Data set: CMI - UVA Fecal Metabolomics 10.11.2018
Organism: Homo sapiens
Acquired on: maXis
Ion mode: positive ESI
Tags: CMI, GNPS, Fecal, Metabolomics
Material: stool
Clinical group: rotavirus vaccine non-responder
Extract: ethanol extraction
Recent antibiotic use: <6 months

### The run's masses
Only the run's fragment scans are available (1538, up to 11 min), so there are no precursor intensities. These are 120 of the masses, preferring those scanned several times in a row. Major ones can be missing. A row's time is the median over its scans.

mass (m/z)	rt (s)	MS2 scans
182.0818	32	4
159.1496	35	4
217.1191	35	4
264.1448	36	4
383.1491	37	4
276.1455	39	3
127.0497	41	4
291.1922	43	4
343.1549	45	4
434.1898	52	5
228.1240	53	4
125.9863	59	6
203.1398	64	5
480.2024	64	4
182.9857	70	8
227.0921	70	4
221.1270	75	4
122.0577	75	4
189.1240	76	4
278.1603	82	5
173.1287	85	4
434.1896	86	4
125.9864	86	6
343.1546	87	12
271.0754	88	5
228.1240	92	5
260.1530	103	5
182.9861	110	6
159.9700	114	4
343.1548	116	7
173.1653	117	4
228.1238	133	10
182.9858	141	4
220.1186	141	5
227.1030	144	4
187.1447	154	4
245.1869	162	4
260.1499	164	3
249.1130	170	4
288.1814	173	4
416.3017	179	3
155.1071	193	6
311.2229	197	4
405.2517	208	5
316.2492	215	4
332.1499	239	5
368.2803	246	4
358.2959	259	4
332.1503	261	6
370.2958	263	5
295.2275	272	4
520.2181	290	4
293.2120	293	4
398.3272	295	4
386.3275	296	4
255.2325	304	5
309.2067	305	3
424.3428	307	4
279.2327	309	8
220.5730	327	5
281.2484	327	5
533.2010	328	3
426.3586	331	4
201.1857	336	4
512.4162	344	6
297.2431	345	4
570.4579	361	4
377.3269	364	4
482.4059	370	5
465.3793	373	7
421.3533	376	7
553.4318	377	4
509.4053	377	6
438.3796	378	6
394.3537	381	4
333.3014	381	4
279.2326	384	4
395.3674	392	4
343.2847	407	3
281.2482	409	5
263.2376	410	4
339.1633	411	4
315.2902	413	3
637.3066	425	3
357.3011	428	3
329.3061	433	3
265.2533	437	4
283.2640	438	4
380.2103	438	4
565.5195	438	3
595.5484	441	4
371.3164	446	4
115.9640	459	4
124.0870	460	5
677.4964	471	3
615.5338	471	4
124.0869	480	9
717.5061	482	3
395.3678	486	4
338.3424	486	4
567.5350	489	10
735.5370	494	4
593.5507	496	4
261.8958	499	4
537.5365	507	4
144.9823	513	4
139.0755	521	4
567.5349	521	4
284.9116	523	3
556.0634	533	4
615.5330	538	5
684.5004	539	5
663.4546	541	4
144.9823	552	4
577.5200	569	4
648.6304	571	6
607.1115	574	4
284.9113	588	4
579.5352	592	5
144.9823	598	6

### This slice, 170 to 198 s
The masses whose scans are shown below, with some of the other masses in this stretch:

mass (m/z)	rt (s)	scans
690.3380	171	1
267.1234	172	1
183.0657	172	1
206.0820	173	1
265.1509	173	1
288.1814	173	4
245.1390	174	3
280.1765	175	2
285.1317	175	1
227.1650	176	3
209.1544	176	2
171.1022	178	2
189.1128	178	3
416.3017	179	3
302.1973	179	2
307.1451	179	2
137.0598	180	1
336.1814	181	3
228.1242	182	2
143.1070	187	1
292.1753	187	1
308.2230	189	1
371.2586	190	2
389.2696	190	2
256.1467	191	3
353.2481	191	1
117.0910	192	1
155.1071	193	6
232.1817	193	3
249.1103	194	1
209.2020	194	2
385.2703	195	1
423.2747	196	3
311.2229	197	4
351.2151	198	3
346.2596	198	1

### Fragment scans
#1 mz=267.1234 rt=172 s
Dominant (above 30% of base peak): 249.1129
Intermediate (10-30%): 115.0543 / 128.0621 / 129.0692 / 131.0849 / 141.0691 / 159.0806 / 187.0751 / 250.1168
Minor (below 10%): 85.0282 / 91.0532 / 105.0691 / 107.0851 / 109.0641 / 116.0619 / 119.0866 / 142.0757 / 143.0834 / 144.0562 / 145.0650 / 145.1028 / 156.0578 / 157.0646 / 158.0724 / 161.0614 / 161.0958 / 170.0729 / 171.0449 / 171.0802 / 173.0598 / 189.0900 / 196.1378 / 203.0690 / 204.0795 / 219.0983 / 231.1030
Ion formula C14H19O5+; adduct and structure open.
Peaks: 85.0282 C4H5O2+; 107.0851 C8H11+; 109.0641 C7H9O+; 115.0543 C9H7+; 119.0866 C9H11+; 128.0621 C10H8+•; 129.0692 C10H9+; 131.0849 C10H11+; 141.0691 C11H9+; 145.0650 C10H9O+; 157.0646 C11H9O+; 159.0806 C11H11O+; 171.0802 C12H11O+; 173.0598 C11H9O2+; 187.0751 C12H11O2+; 231.1030 C14H15O3+ (2 H2O lost); 249.1129 C14H17O4+ (H2O lost)

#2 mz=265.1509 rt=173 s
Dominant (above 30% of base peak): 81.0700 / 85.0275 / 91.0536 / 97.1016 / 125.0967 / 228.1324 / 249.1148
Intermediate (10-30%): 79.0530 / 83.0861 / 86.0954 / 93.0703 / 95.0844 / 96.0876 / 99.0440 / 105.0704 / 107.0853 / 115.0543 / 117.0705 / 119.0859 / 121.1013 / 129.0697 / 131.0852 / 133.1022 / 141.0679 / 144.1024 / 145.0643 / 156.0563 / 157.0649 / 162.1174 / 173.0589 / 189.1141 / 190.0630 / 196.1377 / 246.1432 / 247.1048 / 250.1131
Low-mass fragments fit 144.1024 C7H14NO2+, 125.0967 C8H13O+, 121.1013 C9H13+, 107.0853 C8H11+, 97.1016 C7H13+, 93.0703 C7H9+, 83.0861 C6H11+, 81.0700 C6H9+. No confident formula. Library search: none.

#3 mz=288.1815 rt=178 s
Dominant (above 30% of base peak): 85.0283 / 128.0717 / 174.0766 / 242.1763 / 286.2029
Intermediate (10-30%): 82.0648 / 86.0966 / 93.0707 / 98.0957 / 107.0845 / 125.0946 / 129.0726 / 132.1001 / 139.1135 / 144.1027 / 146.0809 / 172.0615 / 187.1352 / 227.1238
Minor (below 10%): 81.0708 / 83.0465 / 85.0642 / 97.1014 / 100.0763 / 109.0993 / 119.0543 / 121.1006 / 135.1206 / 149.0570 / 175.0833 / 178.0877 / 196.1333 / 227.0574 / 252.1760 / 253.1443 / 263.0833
Level 3: CAR 7:1;O | C14H25NO5 | [M+H]+.
Peaks: 81.0708 C6H9+; 82.0648 C5H8N+; 85.0283 C4H5O2+; 85.0642 C5H9O+; 86.0966 C5H12N+; 93.0707 C7H9+; 97.1014 C7H13+; 98.0957 C6H12N+; 100.0763 C5H10NO+; 121.1006 C9H13+; 128.0717 C6H10NO2+; 144.1027 C7H14NO2+; 146.0809 C6H12NO3+; 172.0615 C7H10NO4+; 174.0766 C7H12NO4+; 187.1352 C13H17N+•; 196.1333 C11H18NO2+ (C3H8O3 lost); 242.1763 C13H24NO3+ (CH2O2 lost); 253.1443 C14H21O4+ (H2O + NH3 lost)

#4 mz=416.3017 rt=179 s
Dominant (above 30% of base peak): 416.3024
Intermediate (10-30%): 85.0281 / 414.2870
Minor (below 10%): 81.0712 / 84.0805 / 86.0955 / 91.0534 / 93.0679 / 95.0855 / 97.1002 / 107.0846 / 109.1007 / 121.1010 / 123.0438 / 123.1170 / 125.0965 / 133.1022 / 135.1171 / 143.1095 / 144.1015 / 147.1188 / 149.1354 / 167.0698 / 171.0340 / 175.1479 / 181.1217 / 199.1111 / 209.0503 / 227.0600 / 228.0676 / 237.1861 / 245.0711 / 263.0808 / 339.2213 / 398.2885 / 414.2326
Level 3: CAR 15:1;O2 | C22H41NO6 | [M+H]+.
Peaks: 84.0805 C5H10N+; 85.0281 C4H5O2+; 95.0855 C7H11+; 109.1007 C8H13+; 121.1010 C9H13+; 123.0438 C7H7O2+; 123.1170 C9H15+; 125.0965 C8H13O+; 133.1022 C10H13+; 135.1171 C10H15+; 144.1015 C7H14NO2+; 167.0698 C9H11O3+; 175.1479 C13H19+; 181.1217 C11H17O2+; 199.1111 C14H15O+; 237.1861 C15H25O2+; 416.3024 precursor

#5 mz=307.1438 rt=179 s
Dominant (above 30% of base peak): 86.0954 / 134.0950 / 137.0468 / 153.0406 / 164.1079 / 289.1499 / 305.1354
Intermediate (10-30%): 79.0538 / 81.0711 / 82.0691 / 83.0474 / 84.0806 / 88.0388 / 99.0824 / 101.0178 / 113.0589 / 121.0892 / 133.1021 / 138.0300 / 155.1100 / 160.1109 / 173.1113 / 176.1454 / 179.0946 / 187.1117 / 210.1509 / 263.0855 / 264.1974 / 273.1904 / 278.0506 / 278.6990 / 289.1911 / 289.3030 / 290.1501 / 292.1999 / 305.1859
Low-mass fragments fit 164.1079 C10H14NO+, 133.1021 C10H13+, 88.0388 C3H6NO2+, 84.0806 C5H10N+, 79.0538 C6H7+. Possible markers: 84.0806 (lysine or pipecolate immonium). No confident formula. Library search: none.

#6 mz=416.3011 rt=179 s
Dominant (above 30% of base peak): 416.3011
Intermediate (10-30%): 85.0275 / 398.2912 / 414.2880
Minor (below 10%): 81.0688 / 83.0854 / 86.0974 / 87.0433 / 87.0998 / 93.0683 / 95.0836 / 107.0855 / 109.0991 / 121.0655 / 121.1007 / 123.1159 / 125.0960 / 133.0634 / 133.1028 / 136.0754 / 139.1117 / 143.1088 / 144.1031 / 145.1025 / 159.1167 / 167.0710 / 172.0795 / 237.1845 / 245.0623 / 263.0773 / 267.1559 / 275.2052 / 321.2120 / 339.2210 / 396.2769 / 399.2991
Level 3: CAR 15:1;O2 | C22H41NO6 | [M+H]+. Only the carbons, unsaturation and extra oxygens of the chain are known.
Peaks: 83.0854 C6H11+; 86.0974 C5H12N+; 87.0433 C4H7O2+; 107.0855 C8H11+; 121.0655 C8H9O+; 121.1007 C9H13+; 125.0960 C8H13O+; 136.0754 C8H10NO+; 139.1117 C9H15O+; 144.1031 C7H14NO2+; 159.1167 C12H15+; 167.0710 C9H11O3+; 237.1845 C15H25O2+; 398.2912 C22H40NO5+ (H2O lost); 416.3011 precursor

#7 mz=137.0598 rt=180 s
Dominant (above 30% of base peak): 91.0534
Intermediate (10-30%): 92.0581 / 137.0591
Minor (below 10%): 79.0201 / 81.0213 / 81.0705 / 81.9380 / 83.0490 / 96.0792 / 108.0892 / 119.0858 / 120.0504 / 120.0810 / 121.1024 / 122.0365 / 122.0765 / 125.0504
C8H9O2+; most likely C8H8O2 as [M+H]+. No structure assigned.
Peaks: 83.0490 C5H7O+ (C3H2O lost); 91.0534 C7H7+ (CH2O2 lost); 137.0591 precursor
Possible structures for C8H8O2 [M+H]+ (probability): Phenylacetic acid, O=C(O)Cc1ccccc1 (0.13); something else (0.87)

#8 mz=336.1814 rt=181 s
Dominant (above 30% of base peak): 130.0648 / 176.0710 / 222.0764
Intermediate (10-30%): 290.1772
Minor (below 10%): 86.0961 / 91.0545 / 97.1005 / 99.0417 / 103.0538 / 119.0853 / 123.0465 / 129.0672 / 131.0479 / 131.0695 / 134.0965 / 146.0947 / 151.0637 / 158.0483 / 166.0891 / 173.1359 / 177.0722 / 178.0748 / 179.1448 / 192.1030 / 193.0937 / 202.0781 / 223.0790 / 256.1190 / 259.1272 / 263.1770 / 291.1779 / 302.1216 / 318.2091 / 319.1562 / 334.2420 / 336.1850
C18H26NO5+; most likely C18H25NO5 as [M+H]+. No structure assigned.
Peaks: 103.0538 C8H7+; 130.0648 C9H8N+; 176.0710 C10H10NO2+; 222.0764 C11H12NO4+; 336.1850 precursor
Possible structures for C18H25NO5 [M+H]+ (probability): CCCCCC(=O)CC(NC(Cc1ccccc1)C(=O)O)C(=O)O (in silico) (0.17); something else (0.83)

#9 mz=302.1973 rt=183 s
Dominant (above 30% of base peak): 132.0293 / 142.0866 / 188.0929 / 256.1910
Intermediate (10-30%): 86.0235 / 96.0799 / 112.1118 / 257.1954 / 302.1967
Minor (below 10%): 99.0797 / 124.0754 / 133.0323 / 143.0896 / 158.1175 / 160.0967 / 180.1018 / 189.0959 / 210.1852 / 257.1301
C15H28NO5+; most likely C15H27NO5 as [M+H]+. No structure assigned.
Peaks: 86.0235 C3H4NO2+; 112.1118 C7H14N+; 132.0293 C4H6NO4+; 142.0866 C7H12NO2+; 158.1175 C8H16NO2+; 160.0967 C7H14NO3+; 188.0929 C8H14NO4+; 256.1910 C14H26NO3+ (CH2O2 lost); 302.1967 precursor

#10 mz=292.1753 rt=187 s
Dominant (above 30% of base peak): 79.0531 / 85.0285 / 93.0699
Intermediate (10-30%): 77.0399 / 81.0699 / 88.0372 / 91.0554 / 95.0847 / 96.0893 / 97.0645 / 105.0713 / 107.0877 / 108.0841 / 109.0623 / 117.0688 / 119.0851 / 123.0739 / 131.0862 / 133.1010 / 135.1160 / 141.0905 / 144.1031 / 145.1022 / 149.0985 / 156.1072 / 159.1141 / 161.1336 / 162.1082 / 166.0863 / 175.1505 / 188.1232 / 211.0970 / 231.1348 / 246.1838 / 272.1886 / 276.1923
Lipid: CAR 6:0;O2 (C13H25NO6, [M+H]+).
Peaks: 81.0699 C6H9+; 85.0285 C4H5O2+; 93.0699 C7H9+; 95.0847 C7H11+; 97.0645 C6H9O+; 119.0851 C9H11+; 131.0862 C10H11+; 133.1010 C10H13+; 141.0905 C8H13O2+; 144.1031 C7H14NO2+; 145.1022 C11H13+; 161.1336 C12H17+; 211.0970 C11H15O4+

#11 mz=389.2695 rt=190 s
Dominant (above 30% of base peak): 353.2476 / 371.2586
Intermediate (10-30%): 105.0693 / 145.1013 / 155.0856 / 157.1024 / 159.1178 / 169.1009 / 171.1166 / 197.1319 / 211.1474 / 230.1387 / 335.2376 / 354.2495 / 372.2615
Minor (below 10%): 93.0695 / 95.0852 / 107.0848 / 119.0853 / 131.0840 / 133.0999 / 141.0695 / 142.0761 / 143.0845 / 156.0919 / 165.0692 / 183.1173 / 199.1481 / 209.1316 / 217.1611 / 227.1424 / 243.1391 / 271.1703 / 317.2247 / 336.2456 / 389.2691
Ion formula C24H37O4+; adduct and structure open. Class: Steroids and steroid derivatives.
Peaks: 93.0695 C7H9+; 95.0852 C7H11+; 105.0693 C8H9+; 107.0848 C8H11+; 119.0853 C9H11+; 141.0695 C11H9+; 145.1013 C11H13+; 155.0856 C12H11+; 157.1024 C12H13+; 159.1178 C12H15+; 165.0692 C13H9+; 169.1009 C13H13+; 171.1166 C13H15+; 183.1173 C14H15+; 197.1319 C15H17+; 199.1481 C15H19+; 227.1424 C16H19O+; 243.1391 C16H19O2+; 271.1703 C18H23O2+; 335.2376 C24H31O+ (3 H2O lost); 353.2476 C24H33O2+ (2 H2O lost); 371.2586 C24H35O3+ (H2O lost); 389.2691 precursor

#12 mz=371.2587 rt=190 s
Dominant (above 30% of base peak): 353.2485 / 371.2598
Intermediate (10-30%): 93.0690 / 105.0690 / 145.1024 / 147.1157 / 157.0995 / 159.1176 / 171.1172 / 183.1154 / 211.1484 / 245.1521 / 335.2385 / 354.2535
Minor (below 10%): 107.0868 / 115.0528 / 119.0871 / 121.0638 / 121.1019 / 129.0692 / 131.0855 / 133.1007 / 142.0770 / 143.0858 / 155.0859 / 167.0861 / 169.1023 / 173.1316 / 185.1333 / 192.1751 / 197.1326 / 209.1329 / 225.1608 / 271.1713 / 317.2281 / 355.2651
Ion formula C24H35O3+; adduct and structure open.
Peaks: 121.1019 C9H13+; 129.0692 C10H9+; 131.0855 C10H11+; 133.1007 C10H13+; 143.0858 C11H11+; 145.1024 C11H13+; 155.0859 C12H11+; 159.1176 C12H15+; 167.0861 C13H11+; 169.1023 C13H13+; 171.1172 C13H15+; 185.1333 C14H17+; 197.1326 C15H17+; 209.1329 C16H17+; 211.1484 C16H19+; 317.2281 C24H29+ (3 H2O lost); 335.2385 C24H31O+ (2 H2O lost); 353.2485 C24H33O2+ (H2O lost); 371.2598 precursor

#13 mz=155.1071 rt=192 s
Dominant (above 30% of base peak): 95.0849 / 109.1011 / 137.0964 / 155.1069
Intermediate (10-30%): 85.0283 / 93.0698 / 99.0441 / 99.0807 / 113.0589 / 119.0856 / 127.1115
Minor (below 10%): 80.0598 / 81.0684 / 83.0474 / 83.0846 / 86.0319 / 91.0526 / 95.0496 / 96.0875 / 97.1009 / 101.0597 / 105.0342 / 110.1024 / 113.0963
C9H15O2+; most likely C9H14O2 as [M+H]+. No structure assigned.
Peaks: 85.0283 C4H5O2+ (C5H10 lost); 93.0698 C7H9+ (C2H6O2 lost); 95.0496 C6H7O+ (C3H8O lost); 95.0849 C7H11+ (C2H4O2 lost); 99.0441 C5H7O2+ (C4H8 lost); 99.0807 C6H11O+ (C3H4O lost); 101.0597 C5H9O2+ (C4H6 lost); 109.1011 C8H13+ (CH2O2 lost); 119.0856 C9H11+ (2 H2O lost); 127.1115 C8H15O+ (CO lost); 137.0964 C9H13O+ (H2O lost); 155.1069 precursor
Possible structures for C9H14O2 [M+H]+ (probability): 5-pent-1-enyloxolan-2-one, CCCC=CC1CCC(=O)O1 (0.14); 5-(3-methylbut-1-enyl)oxolan-2-one, CC(C)C=CC1CCC(=O)O1 (0.04); something else (0.82)

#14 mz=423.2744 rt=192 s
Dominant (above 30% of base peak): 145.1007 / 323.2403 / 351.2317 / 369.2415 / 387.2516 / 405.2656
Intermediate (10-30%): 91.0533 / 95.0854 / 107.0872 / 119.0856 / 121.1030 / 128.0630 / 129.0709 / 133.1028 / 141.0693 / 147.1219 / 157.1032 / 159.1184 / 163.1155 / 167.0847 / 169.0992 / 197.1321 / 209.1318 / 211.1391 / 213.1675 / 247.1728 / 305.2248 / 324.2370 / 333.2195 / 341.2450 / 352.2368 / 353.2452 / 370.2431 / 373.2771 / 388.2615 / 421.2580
Ion formula C24H39O6+; adduct and structure open.

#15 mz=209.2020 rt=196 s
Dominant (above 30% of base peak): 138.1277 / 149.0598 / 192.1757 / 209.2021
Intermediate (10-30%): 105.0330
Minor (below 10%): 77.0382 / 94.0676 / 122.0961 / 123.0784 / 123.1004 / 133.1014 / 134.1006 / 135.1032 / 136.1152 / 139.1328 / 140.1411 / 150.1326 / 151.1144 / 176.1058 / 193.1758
Ion formula C13H25N2+; adduct and structure open.
Peaks: 122.0961 C8H12N+ (C5H13N lost); 138.1277 C9H16N+ (C4H9N lost); 192.1757 C13H22N+ (NH3 lost); 209.2021 precursor

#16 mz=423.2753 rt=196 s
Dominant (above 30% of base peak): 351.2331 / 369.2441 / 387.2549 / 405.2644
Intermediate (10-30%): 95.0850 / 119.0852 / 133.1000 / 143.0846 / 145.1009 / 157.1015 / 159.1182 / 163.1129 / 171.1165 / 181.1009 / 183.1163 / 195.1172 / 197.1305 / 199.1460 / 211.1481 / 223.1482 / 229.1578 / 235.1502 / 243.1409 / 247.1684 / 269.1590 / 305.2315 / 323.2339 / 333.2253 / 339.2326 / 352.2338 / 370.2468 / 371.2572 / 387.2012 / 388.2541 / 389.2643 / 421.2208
Ion formula C24H39O6+; adduct and structure open.
Peaks: 95.0850 C7H11+; 119.0852 C9H11+; 145.1009 C11H13+; 157.1015 C12H13+; 163.1129 C11H15O+; 171.1165 C13H15+; 181.1009 C14H13+; 183.1163 C14H15+; 195.1172 C15H15+; 211.1481 C16H19+; 223.1482 C17H19+; 305.2315 C16H33O5+; 339.2326 C23H31O2+; 351.2331 C24H31O2+; 369.2441 C24H33O3+ (3 H2O lost); 387.2549 C24H35O4+ (2 H2O lost); 405.2644 C24H37O5+ (H2O lost)

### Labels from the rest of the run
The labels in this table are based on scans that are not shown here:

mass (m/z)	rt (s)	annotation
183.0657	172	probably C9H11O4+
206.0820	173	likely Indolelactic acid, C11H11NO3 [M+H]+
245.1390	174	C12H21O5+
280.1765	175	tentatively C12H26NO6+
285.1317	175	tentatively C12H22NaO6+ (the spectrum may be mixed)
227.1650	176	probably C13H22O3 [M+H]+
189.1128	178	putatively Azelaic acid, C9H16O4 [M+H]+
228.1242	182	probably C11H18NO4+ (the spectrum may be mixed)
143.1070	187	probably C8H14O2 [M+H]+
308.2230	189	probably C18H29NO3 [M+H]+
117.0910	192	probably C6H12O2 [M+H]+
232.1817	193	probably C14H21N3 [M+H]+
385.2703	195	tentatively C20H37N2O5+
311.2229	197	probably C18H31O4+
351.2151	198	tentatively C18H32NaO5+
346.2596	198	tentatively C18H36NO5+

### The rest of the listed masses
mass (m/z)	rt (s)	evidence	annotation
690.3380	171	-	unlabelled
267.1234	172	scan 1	C14H19O5+
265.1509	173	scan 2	unlabelled
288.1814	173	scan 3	CAR 7:1;O, C14H25NO5 [M+H]+
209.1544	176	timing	probably [M+H-H2O]+ of the molecule that gives 227.1650 (C13H22O3)
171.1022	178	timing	probably [M+H-H2O]+ of the molecule that gives 189.1128 (putatively Azelaic acid)
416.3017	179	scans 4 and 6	CAR 15:1;O2, C22H41NO6 [M+H]+
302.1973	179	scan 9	probably C15H27NO5 [M+H]+
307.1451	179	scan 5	unlabelled
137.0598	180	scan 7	probably C8H8O2 [M+H]+
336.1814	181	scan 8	probably C18H25NO5 [M+H]+
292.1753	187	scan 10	CAR 6:0;O2, C13H25NO6 [M+H]+
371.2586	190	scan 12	C24H35O3+
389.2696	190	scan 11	C24H37O4+
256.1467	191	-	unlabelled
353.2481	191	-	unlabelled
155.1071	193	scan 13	probably C9H14O2 [M+H]+
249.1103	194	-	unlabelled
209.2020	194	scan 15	C13H25N2+
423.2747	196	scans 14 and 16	probably C24H39O6+

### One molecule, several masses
- At 176 s, 2 masses probably come from one molecule, C13H22O3: 227.1650 [M+H]+ and 209.1544 [M+H-H2O]+.
- At 178 s, 2 masses probably come from one molecule, putatively Azelaic acid (C9H16O4): 189.1128 [M+H]+ and 171.1022 [M+H-H2O]+.